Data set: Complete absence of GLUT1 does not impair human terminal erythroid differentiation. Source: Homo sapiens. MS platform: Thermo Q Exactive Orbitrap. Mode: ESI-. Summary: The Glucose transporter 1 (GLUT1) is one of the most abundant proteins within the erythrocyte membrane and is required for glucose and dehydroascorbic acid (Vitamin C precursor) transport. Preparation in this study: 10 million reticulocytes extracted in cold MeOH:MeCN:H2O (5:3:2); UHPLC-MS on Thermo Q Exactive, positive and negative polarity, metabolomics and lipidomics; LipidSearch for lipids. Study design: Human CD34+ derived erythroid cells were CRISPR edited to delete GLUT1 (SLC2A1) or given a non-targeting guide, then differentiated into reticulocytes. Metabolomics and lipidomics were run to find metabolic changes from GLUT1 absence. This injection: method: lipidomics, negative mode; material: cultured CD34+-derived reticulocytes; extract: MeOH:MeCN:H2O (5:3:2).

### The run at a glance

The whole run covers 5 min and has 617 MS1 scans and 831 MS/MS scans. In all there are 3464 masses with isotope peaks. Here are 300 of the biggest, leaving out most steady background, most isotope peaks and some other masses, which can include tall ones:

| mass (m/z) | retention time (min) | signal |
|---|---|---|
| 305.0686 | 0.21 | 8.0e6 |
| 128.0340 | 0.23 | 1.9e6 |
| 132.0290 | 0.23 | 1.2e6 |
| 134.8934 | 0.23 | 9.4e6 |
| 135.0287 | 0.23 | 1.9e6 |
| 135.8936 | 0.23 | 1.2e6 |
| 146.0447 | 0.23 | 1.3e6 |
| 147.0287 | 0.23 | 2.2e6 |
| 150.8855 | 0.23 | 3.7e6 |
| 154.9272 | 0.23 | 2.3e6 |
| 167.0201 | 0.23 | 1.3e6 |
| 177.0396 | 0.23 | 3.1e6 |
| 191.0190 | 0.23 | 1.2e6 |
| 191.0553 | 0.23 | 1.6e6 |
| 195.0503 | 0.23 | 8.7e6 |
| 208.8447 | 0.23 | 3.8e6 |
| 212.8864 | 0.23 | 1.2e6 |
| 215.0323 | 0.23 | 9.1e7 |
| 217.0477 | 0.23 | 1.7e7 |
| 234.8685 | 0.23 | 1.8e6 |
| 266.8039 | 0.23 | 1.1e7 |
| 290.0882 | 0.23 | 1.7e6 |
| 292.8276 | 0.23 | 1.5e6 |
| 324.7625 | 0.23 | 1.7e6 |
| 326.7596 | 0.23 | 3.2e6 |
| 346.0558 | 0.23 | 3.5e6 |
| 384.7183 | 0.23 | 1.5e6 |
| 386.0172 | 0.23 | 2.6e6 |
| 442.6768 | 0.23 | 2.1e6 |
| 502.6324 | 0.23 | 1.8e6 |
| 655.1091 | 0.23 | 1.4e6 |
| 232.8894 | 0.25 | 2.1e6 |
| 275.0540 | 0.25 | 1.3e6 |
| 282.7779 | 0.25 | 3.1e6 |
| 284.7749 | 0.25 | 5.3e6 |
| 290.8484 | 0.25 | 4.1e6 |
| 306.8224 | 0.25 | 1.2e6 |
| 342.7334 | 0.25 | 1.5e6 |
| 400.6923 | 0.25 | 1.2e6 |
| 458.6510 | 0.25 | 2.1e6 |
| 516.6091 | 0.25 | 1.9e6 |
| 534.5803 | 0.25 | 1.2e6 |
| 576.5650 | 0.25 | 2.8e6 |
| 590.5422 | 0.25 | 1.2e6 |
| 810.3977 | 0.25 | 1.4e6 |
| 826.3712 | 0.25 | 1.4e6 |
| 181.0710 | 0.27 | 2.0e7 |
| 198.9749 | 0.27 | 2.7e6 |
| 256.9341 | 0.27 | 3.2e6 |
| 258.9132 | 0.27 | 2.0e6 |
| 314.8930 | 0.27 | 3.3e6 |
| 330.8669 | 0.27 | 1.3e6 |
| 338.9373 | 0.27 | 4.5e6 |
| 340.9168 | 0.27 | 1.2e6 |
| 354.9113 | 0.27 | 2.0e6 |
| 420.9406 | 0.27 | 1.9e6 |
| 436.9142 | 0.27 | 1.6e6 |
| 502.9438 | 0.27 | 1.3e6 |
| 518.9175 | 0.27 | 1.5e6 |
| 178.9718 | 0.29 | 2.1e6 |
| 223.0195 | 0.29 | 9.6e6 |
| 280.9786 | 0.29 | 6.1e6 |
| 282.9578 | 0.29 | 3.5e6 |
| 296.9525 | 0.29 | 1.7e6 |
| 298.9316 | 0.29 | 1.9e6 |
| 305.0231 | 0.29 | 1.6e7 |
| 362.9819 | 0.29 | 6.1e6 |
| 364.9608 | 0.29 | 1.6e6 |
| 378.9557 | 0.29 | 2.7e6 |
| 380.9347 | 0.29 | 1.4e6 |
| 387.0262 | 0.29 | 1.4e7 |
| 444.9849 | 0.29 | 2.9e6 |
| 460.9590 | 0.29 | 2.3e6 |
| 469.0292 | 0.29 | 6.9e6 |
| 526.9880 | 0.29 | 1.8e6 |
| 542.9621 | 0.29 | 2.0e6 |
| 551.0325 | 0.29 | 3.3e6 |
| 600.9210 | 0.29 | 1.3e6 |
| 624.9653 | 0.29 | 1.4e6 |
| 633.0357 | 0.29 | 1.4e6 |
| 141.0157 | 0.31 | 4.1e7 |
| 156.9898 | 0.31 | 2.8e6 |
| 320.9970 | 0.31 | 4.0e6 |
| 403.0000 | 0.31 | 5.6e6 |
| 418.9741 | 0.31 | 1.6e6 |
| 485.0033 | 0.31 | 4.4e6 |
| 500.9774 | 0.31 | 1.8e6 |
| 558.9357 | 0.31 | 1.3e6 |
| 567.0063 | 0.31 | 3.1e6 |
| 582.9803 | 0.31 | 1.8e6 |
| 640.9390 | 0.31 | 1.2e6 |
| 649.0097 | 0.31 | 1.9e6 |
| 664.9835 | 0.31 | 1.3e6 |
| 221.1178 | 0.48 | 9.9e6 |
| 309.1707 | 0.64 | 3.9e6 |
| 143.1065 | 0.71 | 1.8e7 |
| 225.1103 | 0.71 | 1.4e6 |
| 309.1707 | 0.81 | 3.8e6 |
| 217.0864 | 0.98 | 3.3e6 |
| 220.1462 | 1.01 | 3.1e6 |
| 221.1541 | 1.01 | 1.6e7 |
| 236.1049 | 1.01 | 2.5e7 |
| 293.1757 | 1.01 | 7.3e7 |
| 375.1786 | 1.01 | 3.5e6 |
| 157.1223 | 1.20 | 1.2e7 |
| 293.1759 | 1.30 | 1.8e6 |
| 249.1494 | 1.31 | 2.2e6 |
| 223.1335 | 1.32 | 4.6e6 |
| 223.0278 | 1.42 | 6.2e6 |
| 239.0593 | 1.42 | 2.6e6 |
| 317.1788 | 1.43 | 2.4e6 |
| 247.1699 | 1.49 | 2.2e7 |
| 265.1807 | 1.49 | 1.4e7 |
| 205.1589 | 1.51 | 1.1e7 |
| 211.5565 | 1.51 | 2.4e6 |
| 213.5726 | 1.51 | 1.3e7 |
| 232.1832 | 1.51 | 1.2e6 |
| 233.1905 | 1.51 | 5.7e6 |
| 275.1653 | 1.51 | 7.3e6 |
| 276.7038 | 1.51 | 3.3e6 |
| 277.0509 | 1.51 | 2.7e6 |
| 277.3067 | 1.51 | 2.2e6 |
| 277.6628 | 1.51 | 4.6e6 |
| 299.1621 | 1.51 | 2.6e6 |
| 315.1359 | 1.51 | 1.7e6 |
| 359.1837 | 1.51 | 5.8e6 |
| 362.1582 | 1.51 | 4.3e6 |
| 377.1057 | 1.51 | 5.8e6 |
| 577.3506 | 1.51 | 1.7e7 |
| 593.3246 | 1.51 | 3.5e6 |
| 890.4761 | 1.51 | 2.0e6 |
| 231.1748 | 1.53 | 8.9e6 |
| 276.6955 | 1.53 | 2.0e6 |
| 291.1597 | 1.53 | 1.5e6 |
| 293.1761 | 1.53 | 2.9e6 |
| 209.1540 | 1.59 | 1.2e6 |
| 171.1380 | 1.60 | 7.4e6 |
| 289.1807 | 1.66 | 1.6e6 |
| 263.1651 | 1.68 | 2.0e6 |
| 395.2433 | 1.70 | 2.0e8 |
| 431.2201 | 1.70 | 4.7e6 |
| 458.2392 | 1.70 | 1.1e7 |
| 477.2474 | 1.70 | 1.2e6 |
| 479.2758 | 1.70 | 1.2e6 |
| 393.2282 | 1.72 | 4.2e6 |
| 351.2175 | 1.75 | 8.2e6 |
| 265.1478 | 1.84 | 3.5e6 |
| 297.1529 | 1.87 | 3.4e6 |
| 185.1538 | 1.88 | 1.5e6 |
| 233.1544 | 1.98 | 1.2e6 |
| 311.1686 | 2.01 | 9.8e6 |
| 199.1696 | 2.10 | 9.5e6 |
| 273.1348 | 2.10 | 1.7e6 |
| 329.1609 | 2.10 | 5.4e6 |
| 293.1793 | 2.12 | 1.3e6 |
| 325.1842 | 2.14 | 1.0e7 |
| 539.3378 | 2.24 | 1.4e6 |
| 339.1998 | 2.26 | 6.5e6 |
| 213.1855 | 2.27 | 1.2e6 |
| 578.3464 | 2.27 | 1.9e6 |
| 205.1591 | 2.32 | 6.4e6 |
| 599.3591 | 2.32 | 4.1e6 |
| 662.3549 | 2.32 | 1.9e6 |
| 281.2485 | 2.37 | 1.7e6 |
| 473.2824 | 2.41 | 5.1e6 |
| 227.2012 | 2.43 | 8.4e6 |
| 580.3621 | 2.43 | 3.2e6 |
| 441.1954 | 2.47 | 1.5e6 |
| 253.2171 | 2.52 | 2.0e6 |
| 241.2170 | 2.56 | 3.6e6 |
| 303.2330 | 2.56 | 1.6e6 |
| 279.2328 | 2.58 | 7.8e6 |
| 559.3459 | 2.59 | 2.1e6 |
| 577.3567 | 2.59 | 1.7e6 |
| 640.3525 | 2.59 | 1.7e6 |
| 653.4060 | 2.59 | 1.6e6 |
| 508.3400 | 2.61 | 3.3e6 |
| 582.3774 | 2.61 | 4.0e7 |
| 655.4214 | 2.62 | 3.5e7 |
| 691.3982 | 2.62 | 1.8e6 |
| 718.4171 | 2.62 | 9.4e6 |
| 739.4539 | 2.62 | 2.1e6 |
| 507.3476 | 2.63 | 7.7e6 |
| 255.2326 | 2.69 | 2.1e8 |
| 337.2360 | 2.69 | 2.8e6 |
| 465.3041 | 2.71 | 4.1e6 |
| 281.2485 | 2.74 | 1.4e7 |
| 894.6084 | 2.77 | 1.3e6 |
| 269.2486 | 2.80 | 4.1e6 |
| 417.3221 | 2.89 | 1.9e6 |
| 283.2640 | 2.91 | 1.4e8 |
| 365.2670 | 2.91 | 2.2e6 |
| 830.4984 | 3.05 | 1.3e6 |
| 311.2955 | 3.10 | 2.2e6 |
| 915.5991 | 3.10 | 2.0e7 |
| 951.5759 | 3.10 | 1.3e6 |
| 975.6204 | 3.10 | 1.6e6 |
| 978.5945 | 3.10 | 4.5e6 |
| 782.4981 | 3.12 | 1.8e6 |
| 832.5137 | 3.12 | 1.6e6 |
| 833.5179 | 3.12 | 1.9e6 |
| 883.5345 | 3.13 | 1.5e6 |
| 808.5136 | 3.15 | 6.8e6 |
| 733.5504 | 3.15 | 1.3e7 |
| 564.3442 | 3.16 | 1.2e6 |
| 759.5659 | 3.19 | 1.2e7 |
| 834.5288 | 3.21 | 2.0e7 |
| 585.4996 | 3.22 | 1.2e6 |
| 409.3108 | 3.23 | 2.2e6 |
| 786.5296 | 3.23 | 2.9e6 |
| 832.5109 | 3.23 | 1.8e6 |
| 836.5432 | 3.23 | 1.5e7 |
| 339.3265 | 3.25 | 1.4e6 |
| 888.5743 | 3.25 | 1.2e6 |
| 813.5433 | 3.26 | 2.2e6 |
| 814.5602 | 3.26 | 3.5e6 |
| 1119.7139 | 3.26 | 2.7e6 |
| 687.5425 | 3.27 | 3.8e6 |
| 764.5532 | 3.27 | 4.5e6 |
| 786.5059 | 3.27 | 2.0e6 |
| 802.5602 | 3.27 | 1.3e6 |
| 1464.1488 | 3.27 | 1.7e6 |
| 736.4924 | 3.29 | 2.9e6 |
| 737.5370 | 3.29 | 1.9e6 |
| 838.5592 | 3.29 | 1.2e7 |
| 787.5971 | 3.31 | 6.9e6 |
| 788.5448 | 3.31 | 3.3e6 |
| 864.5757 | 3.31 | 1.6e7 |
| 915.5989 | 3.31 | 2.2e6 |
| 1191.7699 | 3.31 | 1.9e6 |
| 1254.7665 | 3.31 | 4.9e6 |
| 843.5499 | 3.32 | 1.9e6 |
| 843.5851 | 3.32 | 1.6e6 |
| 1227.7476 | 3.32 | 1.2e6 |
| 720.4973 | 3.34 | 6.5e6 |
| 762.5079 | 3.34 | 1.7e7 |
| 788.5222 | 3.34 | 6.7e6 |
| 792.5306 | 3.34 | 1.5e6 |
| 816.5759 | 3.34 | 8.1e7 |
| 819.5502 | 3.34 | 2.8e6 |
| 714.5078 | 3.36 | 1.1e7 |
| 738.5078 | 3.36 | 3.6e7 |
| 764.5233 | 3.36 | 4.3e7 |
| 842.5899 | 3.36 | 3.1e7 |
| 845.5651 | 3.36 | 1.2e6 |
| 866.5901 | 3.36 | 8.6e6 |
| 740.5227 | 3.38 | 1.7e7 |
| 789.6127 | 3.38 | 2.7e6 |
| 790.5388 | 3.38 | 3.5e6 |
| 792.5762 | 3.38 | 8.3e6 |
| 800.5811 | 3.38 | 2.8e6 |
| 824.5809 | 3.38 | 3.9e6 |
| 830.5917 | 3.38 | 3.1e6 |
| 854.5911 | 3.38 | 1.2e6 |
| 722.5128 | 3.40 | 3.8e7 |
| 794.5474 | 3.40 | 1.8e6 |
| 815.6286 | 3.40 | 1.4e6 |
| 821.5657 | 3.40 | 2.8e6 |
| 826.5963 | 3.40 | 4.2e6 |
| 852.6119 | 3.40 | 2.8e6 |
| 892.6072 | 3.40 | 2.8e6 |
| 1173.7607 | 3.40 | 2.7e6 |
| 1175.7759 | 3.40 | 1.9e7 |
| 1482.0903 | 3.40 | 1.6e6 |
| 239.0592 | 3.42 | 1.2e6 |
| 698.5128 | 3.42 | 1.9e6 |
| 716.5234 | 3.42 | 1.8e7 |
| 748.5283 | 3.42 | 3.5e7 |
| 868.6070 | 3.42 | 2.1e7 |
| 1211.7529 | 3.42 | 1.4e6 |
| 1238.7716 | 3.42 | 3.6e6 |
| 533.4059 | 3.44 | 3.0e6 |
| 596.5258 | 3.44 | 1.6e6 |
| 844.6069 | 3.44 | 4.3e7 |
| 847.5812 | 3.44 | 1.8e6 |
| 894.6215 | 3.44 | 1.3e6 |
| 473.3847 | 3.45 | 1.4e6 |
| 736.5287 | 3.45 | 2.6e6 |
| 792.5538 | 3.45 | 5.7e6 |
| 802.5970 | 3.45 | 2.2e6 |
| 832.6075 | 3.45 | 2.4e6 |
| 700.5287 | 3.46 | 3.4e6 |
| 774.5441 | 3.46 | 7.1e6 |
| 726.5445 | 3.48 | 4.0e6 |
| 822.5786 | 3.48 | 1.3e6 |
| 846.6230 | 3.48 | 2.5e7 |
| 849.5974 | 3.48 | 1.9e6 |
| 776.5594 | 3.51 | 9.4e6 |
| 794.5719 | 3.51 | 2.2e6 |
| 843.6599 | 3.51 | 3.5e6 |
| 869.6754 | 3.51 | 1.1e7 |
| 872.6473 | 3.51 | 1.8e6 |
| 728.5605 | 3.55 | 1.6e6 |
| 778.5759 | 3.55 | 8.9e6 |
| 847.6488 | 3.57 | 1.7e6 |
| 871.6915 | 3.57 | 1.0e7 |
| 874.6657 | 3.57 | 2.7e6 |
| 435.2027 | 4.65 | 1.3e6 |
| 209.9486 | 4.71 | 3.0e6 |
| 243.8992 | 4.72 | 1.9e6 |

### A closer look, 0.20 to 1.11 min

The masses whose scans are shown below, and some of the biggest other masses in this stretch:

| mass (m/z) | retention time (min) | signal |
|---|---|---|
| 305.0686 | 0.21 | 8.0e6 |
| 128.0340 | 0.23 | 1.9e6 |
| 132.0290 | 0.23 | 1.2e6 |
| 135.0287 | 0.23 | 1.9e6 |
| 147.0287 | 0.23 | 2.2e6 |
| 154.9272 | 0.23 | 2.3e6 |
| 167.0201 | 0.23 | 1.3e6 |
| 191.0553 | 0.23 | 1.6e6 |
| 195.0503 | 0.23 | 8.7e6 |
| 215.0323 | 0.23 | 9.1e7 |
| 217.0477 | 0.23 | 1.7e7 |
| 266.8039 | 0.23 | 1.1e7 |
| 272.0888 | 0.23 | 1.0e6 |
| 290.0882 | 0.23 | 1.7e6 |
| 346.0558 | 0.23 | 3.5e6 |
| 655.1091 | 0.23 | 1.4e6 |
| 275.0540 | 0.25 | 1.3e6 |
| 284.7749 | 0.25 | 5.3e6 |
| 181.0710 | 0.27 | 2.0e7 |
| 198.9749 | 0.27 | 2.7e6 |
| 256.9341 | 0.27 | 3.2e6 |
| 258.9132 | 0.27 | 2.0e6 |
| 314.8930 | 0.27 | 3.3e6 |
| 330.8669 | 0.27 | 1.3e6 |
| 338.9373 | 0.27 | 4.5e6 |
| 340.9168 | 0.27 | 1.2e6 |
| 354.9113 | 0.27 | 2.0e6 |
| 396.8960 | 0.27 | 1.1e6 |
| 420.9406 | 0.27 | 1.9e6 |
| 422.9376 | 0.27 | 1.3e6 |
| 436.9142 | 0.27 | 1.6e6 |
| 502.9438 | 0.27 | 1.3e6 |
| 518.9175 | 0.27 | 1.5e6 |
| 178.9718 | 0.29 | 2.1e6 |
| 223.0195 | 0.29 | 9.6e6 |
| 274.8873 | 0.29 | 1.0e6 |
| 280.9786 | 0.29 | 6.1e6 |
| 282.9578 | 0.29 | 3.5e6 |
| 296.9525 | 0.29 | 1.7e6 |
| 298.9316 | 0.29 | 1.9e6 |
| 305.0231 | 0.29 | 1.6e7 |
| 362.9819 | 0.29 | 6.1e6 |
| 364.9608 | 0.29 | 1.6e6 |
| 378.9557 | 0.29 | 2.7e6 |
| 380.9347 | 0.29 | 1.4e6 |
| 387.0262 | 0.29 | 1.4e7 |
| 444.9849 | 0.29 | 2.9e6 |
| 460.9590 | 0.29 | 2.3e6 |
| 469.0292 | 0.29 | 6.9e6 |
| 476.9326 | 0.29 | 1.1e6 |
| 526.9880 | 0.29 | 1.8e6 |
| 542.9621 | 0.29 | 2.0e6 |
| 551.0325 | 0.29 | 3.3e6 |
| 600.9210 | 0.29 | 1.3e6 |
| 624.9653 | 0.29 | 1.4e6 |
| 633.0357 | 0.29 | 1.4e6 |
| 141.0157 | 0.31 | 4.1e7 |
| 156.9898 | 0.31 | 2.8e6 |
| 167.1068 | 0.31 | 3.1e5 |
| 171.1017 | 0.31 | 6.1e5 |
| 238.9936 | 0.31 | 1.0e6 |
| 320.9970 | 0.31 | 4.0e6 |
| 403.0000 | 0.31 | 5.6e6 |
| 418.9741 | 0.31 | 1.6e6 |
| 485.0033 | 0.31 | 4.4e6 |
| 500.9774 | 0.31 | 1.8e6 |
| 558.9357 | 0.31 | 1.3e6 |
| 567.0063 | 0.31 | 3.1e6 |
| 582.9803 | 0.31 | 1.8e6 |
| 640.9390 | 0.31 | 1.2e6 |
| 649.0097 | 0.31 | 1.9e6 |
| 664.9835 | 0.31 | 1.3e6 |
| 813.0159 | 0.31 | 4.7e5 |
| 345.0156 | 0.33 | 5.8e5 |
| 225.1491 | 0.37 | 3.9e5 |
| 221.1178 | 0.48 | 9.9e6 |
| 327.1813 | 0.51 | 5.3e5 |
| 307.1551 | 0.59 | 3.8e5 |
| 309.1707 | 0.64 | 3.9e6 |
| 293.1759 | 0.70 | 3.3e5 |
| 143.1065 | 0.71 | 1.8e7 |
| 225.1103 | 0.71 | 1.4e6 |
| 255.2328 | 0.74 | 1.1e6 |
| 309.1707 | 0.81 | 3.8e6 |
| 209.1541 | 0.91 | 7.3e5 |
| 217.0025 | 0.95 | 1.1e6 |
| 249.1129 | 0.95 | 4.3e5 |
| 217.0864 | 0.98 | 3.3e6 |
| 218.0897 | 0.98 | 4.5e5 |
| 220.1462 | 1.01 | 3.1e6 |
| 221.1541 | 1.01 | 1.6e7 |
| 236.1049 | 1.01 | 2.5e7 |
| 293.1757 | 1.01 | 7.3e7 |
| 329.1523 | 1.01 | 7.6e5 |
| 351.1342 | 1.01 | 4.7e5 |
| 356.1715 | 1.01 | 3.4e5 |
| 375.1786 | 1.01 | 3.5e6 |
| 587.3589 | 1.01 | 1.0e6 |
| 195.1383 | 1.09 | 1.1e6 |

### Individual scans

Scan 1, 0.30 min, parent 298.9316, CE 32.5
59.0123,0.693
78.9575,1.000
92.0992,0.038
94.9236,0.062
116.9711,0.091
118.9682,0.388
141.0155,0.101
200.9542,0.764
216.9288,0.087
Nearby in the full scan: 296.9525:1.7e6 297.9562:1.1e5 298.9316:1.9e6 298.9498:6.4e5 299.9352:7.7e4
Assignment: Reads as inorganic or metal-containing ion.

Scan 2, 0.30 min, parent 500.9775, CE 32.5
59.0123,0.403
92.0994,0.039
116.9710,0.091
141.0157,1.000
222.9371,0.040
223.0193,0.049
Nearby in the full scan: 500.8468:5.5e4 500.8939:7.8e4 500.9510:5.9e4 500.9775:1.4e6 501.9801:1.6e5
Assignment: Likely salt cluster ion: C12H18O12Na3K2-.

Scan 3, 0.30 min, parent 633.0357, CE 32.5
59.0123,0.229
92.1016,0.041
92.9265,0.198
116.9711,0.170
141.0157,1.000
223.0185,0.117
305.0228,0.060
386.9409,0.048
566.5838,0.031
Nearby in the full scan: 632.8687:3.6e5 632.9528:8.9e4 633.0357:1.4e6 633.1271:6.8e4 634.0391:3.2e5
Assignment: Likely salt cluster ion: C16H24O16Na7-.

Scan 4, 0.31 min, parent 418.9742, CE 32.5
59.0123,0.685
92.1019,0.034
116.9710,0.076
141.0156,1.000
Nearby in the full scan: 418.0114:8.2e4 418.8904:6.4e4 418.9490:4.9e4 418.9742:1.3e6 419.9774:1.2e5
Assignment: Likely salt cluster ion: C10H15O10Na2K2-. A better scan would help confirm this.

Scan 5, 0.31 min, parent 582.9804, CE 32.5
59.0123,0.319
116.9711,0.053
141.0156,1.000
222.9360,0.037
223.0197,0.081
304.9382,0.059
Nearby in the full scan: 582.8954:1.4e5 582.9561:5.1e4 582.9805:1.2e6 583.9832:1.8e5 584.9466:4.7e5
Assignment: Likely salt cluster ion: C12H21O16PNa4K-.

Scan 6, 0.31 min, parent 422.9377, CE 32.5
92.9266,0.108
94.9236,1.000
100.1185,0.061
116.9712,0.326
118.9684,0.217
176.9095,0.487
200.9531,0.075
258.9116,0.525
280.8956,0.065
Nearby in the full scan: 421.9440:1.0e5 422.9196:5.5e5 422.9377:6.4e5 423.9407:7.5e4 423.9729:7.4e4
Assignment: Reads as inorganic or metal-containing ion.

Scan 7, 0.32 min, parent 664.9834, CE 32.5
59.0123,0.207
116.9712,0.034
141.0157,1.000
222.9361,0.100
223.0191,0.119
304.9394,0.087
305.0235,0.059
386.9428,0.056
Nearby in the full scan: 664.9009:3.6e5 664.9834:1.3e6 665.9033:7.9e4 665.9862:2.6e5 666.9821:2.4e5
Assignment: Likely salt cluster ion: C16H24O16Na5K2-.

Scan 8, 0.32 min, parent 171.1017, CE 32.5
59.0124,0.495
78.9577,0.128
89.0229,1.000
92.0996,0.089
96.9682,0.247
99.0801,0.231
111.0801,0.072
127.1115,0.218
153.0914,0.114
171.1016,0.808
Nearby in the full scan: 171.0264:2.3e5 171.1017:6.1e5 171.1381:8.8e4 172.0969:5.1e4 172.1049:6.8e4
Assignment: Likely formula C9H16O3 ([M-H]-, ion C9H15O3-).

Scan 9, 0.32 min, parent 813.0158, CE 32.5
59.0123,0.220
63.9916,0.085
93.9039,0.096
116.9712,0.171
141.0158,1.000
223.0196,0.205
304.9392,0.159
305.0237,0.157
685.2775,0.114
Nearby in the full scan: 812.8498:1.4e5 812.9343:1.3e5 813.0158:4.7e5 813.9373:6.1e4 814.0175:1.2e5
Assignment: Likely salt cluster ion: C20H30O20Na8K-.

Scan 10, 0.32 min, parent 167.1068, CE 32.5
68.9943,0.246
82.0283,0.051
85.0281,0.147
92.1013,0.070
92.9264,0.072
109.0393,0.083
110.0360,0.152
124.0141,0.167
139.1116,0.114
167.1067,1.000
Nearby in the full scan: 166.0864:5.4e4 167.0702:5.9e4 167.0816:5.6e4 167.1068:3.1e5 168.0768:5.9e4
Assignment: Tentative composition C10H15O2-.

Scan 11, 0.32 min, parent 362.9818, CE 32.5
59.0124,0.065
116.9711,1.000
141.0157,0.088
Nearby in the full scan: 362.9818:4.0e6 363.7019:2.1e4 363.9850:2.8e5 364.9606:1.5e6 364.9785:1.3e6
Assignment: Likely salt cluster ion: C8H12O8ClNa4-.

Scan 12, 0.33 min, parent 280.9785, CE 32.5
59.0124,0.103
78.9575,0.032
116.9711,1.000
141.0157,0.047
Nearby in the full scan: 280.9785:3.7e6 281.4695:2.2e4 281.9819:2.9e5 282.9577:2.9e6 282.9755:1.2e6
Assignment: Likely salt cluster ion: C6H9O6ClNa3-.

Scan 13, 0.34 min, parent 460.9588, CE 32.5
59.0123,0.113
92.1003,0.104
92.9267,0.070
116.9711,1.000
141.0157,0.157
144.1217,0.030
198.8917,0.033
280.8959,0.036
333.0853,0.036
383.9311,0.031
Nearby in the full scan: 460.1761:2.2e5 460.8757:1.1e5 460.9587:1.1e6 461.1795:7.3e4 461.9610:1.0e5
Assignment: Reads as inorganic or metal-containing ion.

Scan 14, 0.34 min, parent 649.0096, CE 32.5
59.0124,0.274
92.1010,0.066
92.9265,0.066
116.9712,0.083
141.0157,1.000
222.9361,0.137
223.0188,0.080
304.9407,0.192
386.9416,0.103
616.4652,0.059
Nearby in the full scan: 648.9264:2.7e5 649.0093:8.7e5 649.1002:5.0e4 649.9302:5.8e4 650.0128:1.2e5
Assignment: Likely salt cluster ion: C16H24O16Na6K-.

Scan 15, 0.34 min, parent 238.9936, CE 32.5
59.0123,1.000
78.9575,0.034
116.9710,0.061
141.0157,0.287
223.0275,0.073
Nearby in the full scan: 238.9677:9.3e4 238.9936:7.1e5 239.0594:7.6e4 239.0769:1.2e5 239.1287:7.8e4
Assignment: Likely salt cluster ion: C4H9O8PNa-.

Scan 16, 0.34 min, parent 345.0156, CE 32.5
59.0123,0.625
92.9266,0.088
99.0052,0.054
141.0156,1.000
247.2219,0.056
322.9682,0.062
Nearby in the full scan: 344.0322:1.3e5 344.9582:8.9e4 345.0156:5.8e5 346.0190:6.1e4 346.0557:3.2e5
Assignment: Likely salt cluster ion: C8H13O9Na4-.

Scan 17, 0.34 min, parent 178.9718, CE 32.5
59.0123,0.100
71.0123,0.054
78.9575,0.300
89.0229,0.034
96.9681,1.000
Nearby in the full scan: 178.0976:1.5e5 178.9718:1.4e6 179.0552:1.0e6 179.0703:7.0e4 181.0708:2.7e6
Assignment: Likely salt cluster ion: C2H5O6PNa-.

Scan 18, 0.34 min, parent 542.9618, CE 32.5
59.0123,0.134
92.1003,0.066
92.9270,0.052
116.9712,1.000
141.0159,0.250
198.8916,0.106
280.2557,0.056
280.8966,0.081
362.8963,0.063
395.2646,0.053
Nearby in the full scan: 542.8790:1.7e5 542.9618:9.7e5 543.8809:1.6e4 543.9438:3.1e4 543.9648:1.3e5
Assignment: Reads as inorganic or metal-containing ion.

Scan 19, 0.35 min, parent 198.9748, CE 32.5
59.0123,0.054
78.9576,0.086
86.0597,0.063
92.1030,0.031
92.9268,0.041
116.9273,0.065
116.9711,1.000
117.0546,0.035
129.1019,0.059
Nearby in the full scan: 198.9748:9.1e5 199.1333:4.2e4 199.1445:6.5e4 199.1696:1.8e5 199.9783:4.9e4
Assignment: Reads as inorganic or metal-containing ion.

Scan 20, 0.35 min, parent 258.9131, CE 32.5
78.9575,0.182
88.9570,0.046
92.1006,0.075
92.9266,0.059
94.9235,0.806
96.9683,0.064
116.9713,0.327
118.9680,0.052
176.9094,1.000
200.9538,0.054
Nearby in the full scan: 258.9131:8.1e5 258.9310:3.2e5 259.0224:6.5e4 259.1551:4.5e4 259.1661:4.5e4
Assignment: Reads as inorganic or metal-containing ion.

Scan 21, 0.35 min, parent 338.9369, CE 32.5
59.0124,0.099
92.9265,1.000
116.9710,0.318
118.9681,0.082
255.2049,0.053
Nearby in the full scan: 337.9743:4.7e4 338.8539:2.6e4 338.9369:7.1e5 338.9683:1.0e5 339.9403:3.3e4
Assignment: Reads as inorganic or metal-containing ion. A better scan would help confirm this.

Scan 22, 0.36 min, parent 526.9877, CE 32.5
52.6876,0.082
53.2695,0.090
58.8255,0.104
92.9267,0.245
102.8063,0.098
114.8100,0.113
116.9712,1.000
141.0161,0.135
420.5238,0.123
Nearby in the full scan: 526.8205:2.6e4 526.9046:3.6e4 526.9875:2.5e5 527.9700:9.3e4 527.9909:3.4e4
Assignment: Reads as inorganic or metal-containing ion.

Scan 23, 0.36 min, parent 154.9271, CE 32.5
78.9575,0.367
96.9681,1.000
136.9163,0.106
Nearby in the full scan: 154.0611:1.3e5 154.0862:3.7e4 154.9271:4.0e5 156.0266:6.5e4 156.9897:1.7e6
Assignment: Reads as inorganic or metal-containing ion.

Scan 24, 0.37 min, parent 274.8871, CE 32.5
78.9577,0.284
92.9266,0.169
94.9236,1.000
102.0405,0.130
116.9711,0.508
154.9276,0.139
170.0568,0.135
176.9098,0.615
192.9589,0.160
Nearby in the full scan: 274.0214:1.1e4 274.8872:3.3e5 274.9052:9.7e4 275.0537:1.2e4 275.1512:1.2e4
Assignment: Reads as inorganic or metal-containing ion.

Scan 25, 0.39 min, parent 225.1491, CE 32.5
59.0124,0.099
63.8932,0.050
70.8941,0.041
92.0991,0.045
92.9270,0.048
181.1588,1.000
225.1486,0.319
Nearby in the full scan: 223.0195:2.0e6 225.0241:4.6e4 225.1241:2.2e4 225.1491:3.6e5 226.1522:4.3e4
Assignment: Tentative composition C13H21O3-. Possibly formed in the source.
Fragment ions:
- m/z 181.1588 C12H21O- loss of CO2
- m/z 225.1486 C13H21O3- (precursor)

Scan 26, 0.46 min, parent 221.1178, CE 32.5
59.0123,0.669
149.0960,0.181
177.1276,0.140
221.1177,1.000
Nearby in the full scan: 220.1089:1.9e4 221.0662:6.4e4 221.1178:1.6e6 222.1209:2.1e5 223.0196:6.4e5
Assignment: Likely formula C13H18O3 ([M-H]-, ion C13H17O3-).

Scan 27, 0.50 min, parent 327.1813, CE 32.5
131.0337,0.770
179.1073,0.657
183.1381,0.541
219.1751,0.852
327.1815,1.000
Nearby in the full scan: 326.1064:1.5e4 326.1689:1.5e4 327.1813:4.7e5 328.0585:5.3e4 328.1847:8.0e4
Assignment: Tentative composition C17H27O6-.
Fragment ions:
- m/z 131.0337 C5H7O4-
- m/z 179.1073 C11H15O2-
- m/z 183.1381 C11H19O2-
- m/z 219.1751 C15H23O-
- m/z 327.1815 C17H27O6- (precursor)

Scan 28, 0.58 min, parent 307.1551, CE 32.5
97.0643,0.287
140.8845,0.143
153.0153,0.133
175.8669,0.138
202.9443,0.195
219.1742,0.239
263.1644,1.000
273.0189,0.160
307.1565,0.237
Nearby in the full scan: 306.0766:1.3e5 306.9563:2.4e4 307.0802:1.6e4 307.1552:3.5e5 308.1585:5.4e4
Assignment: Tentative composition C17H23O5-.
Possible structures for C17H24O5 [M-H]- (probability):
- 5-hydroxylasiodiplodin, COc1cc(O)cc2c1C(=O)OC(C)CC(O)CCCCC2 (12%)
- (3R),(4S)-4-hydroxylasiodiplodin, COc1cc(O)cc2c1C(=O)OC(C)C(O)CCCCCC2 (7%)
- COc1cc(O)cc2c1C(=O)OC(C)CCCC(O)CCC2 (7%)
- (3S),(6R)-6-hydroxylasiodiplodin, COc1cc(O)cc2c1C(=O)OC(C)CCC(O)CCCC2 (3%)
- something else (71%)
Fragment ions:
- m/z 219.1742 C15H23O- loss of C2O4
- m/z 263.1644 C16H23O3- loss of CO2
- m/z 307.1565 C17H23O5- (precursor)

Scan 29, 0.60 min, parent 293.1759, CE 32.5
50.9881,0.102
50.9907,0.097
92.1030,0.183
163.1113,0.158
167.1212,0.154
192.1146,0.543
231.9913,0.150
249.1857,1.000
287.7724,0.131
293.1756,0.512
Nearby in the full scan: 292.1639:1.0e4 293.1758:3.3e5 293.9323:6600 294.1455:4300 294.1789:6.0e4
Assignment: Ion formula C17H25O4-; adduct and structure open. A better scan would help confirm this.
Fragment ions:
- m/z 192.1146 C12H16O2-•
- m/z 249.1857 C16H25O2- loss of CO2
- m/z 293.1756 C17H25O4- (precursor)

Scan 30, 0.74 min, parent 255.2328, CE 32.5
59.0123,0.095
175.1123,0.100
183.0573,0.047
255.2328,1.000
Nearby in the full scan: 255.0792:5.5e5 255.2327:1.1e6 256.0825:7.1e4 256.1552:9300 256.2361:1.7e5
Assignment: Ion formula C16H31O2-; adduct and structure open. A better scan would help confirm this.

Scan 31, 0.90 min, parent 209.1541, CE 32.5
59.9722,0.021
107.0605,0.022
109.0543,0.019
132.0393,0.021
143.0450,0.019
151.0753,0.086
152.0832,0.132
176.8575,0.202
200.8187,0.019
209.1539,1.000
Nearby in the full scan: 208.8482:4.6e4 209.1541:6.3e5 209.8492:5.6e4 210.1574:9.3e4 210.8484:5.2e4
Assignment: Tentative composition C13H21O2-.

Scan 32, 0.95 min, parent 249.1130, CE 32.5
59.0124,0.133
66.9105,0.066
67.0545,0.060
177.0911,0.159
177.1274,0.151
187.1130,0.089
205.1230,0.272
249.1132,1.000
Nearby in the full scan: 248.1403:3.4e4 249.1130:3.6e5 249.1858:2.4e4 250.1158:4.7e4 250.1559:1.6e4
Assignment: Likely formula C14H18O4 ([M-H]-, ion C14H17O4-).
Possible structures for C14H18O4 [M-H]- (probability):
- CC1=C(C)C2(C)OC1(C)C1(C)C(=O)OC(=O)C21C (6%)
- CC1(C)CC2(C)C(=O)OC3OC(=O)C4CCC1C342 (6%)
- C=C1C(=O)OC2C1CCC1(C)COC(=O)C(C)C21 (4%)
- CCC12CCC(=O)C(CCC(=O)O)=C1CCC2=O (3%)
- something else (81%)
Fragment ions:
- m/z 67.0545 C5H7-
- m/z 177.0911 C11H13O2- loss of C3H4O2
- m/z 177.1274 C12H17O- loss of C2O3
- m/z 187.1130 C13H15O- loss of CH2O3
- m/z 205.1230 C13H17O2- loss of CO2
- m/z 249.1132 C14H17O4- (precursor)

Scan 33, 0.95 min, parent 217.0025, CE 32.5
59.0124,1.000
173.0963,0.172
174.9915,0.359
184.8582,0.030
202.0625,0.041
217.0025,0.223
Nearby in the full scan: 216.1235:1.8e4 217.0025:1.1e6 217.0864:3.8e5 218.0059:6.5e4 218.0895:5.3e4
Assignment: Precursor loses C2H2O to 174.9915.

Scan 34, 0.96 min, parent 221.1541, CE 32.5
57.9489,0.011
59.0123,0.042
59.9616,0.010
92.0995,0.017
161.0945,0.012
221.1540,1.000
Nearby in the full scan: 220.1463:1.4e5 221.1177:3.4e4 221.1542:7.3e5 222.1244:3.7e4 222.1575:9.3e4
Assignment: Ion formula C14H21O2-; adduct and structure open. Possibly formed in the source.

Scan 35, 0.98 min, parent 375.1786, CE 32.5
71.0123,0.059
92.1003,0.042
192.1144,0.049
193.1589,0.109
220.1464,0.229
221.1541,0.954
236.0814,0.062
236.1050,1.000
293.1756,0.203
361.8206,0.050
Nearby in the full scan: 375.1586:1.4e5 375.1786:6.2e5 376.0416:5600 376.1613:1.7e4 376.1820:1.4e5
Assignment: No confident match or formula.

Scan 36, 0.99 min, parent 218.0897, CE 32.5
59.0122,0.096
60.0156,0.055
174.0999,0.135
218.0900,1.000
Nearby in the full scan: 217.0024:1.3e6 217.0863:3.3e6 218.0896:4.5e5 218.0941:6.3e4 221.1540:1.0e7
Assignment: Tentative composition C6H12N5O4-.
Possible structures for C6H13N5O4 [M-H]- (probability):
- Nitroarginine, N=C(NCCCC(N)C(=O)O)N[N+](=O)[O-] (11%)
- something else (89%)
Fragment ions:
- m/z 174.0999 C5H12N5O2- loss of CO2
- m/z 218.0900 C6H12N5O4- (precursor)

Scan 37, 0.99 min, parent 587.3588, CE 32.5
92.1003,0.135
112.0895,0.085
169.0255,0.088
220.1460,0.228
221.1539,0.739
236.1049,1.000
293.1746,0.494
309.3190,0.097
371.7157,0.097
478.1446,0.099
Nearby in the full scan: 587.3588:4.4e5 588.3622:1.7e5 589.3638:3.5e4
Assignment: Tentative composition C34H51O8-.
Fragment ions:
- m/z 220.1460 C14H20O2-•
- m/z 221.1539 C14H21O2-
- m/z 236.1049 C13H16O4-•
- m/z 293.1746 C17H25O4-

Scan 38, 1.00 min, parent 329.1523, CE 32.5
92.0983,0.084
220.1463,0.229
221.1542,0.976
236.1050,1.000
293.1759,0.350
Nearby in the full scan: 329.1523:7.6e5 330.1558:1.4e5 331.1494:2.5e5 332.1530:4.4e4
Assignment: Likely formula C17H26O4 ([M+Cl]-, ion C17H26ClO4-).
Possible structures for C17H26O4 [M+Cl]- (probability):
- (3,5-ditert-butyl-4-hydroxyphenyl) 3-hydroxypropanoate, CC(C)(C)c1cc(OC(=O)CCO)cc(C(C)(C)C)c1O (16%)
- ethyl 2,5-ditert-butyl-3,4-dihydroxybenzoate, CCOC(=O)c1cc(C(C)(C)C)c(O)c(O)c1C(C)(C)C (6%)
- something else (78%)
Fragment ions:
- m/z 220.1463 C14H20O2-•
- m/z 221.1542 C14H21O2-
- m/z 293.1759 C17H25O4- loss of HCl

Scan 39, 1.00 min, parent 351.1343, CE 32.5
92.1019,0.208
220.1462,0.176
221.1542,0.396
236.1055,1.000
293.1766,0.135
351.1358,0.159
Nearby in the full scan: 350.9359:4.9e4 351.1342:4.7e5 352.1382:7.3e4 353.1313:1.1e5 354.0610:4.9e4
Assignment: Tentative composition C17H25ClNaO4-. Another ion of the same compound would help confirm this.

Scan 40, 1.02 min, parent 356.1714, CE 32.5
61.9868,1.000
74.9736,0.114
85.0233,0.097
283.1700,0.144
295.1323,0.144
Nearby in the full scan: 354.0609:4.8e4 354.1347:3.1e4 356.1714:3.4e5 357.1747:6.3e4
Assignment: Elutes with scan 38, and the two masses fit one molecule, C17H26O4, as [M+Cl]- there and [M+NO3]- here. The ion is then C17H26NO7-.

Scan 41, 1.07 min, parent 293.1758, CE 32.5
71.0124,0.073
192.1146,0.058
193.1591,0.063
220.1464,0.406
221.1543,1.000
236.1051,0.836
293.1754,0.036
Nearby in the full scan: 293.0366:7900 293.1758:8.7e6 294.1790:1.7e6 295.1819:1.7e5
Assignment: Comes out with scan 38, and the two masses fit one molecule, C17H26O4, as [M+Cl]- there and [M-H]- here. [M-H]- of C17H26O4; a weak lead is CC(C)(C)C1=CC(O)(CCC(=O)O)C=C(C(C)(C)C)C1=O or something close to it. Class: Prenol lipids.
Possible structures for C17H26O4 [M-H]- (probability):
- CC(C)(C)C1=CC(O)(CCC(=O)O)C=C(C(C)(C)C)C1=O (49%)
- 2-(3,5-ditert-butyl-4-hydroxyphenoxy)propanoic acid, CC(Oc1cc(C(C)(C)C)c(O)c(C(C)(C)C)c1)C(=O)O (10%)
- something else (41%)
Fragment ions:
- m/z 193.1591 C13H21O-
- m/z 220.1464 C14H20O2-•
- m/z 221.1543 C14H21O2- loss of C3H4O2
- m/z 236.1051 C13H16O4-•
- m/z 293.1754 C17H25O4- (precursor)

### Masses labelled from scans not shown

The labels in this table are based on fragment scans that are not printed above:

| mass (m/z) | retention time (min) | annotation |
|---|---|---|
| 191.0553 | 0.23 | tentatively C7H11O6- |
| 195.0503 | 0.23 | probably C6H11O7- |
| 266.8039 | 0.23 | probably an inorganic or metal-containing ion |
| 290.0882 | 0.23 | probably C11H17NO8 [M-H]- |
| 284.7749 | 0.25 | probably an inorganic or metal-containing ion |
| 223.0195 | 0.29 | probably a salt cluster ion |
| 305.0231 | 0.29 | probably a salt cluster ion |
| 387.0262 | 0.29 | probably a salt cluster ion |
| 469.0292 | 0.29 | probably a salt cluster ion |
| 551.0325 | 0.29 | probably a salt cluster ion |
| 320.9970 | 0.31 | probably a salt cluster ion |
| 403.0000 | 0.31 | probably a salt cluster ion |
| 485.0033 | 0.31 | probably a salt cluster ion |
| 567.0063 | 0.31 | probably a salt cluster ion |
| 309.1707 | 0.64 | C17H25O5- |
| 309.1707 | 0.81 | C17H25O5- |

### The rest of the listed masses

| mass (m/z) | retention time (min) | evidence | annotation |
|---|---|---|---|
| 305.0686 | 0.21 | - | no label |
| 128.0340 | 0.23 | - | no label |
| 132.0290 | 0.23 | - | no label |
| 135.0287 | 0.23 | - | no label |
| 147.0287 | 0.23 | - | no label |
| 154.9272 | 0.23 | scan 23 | probably an inorganic or metal-containing ion |
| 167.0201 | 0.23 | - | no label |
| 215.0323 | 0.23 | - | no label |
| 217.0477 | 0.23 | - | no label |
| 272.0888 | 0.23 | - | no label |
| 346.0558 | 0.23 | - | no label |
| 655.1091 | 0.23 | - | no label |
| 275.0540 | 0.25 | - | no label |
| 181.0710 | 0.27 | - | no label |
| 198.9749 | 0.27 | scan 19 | probably an inorganic or metal-containing ion |
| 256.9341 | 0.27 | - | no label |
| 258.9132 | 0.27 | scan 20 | probably an inorganic or metal-containing ion |
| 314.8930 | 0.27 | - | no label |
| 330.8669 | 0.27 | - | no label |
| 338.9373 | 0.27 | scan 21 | probably an inorganic or metal-containing ion |
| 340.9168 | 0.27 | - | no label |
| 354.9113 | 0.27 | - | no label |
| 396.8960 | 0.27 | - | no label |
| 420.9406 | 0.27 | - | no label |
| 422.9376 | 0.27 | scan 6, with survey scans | probably an isotope peak of 420.9406 |
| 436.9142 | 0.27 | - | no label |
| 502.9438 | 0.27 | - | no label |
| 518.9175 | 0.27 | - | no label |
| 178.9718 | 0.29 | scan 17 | probably a salt cluster ion |
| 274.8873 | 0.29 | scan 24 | probably an inorganic or metal-containing ion |
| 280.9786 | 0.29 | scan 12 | probably a salt cluster ion |
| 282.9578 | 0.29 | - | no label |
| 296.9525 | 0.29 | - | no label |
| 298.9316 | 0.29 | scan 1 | probably an inorganic or metal-containing ion |
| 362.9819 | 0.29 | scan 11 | probably a salt cluster ion |
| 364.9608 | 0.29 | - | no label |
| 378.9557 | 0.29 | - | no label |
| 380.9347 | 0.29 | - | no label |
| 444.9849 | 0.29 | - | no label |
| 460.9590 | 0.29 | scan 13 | probably an inorganic or metal-containing ion |
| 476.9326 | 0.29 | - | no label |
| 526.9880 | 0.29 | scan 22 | probably an inorganic or metal-containing ion |
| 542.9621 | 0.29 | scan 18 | probably an inorganic or metal-containing ion |
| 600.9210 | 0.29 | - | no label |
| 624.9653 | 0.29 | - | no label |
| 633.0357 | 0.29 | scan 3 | probably a salt cluster ion |
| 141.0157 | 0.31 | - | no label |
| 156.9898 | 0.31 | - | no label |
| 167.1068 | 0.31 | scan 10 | tentatively C10H15O2- |
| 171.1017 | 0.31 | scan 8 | probably C9H16O3 [M-H]- |
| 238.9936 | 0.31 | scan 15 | probably a salt cluster ion |
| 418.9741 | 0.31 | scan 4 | probably a salt cluster ion |
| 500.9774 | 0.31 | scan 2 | probably a salt cluster ion |
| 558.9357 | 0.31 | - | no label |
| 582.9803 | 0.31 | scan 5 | probably a salt cluster ion |
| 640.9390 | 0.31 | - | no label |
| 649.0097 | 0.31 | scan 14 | probably a salt cluster ion |
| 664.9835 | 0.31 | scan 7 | probably a salt cluster ion |
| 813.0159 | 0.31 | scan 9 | probably a salt cluster ion |
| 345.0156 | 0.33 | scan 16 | probably a salt cluster ion |
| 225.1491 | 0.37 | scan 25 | tentatively C13H21O3- |
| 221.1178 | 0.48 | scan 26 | probably C13H18O3 [M-H]- |
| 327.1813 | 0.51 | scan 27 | tentatively C17H27O6- |
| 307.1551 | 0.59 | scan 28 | tentatively C17H23O5- |
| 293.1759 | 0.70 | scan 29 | probably C17H25O4- |
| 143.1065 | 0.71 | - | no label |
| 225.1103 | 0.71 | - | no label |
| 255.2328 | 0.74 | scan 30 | probably C16H31O2- |
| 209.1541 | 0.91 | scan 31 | tentatively C13H21O2- |
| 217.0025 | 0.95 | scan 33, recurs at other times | no label (perhaps background, or a peak's tail) |
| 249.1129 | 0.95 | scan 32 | probably C14H18O4 [M-H]- |
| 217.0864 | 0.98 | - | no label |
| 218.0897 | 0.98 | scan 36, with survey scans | probably an isotope peak of 217.0864, and not the ion that its scan alone suggests |
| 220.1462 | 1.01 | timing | probably an in-source fragment of the molecule that gives 293.1757 (tentatively CC(C)(C)C1=CC(O)(CCC(=O)O)C=C(C(C)(C)C)C1=O or an isomer), usually a lab contaminant |
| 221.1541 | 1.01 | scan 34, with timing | C14H21O2-, probably an in-source fragment of the molecule that gives 293.1757 (tentatively CC(C)(C)C1=CC(O)(CCC(=O)O)C=C(C(C)(C)C)C1=O or an isomer), usually a lab contaminant |
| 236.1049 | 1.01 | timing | probably an in-source fragment of the molecule that gives 293.1757 (tentatively CC(C)(C)C1=CC(O)(CCC(=O)O)C=C(C(C)(C)C)C1=O or an isomer), usually a lab contaminant |
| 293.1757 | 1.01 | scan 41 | tentatively CC(C)(C)C1=CC(O)(CCC(=O)O)C=C(C(C)(C)C)C1=O or an isomer, C17H26O4 [M-H]-, usually a lab contaminant |
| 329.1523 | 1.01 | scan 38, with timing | probably [M+Cl]- of the molecule that gives 293.1757 (tentatively CC(C)(C)C1=CC(O)(CCC(=O)O)C=C(C(C)(C)C)C1=O or an isomer), usually a lab contaminant |
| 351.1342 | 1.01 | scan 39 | tentatively C17H25ClNaO4- |
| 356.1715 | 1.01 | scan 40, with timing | probably [M+NO3]- of the molecule that gives 293.1757 (tentatively CC(C)(C)C1=CC(O)(CCC(=O)O)C=C(C(C)(C)C)C1=O or an isomer), usually a lab contaminant |
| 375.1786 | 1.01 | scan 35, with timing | probably [M-H+CH3COONa]- of the molecule that gives 293.1757 (tentatively CC(C)(C)C1=CC(O)(CCC(=O)O)C=C(C(C)(C)C)C1=O or an isomer), usually a lab contaminant |
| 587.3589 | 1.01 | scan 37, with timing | probably [2M-H]- of the molecule that gives 293.1757 (tentatively CC(C)(C)C1=CC(O)(CCC(=O)O)C=C(C(C)(C)C)C1=O or an isomer), usually a lab contaminant |
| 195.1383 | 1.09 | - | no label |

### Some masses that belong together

- At 1.01 min, 8 masses probably come from one molecule, tentatively CC(C)(C)C1=CC(O)(CCC(=O)O)C=C(C(C)(C)C)C1=O or an isomer (C17H26O4), usually a lab contaminant: 293.1757 [M-H]-, 329.1523 [M+Cl]-, 356.1715 [M+NO3]-, 375.1786 [M-H+CH3COONa]-, 587.3589 [2M-H]-, 220.1462 fragment, 221.1541 fragment and 236.1049 fragment.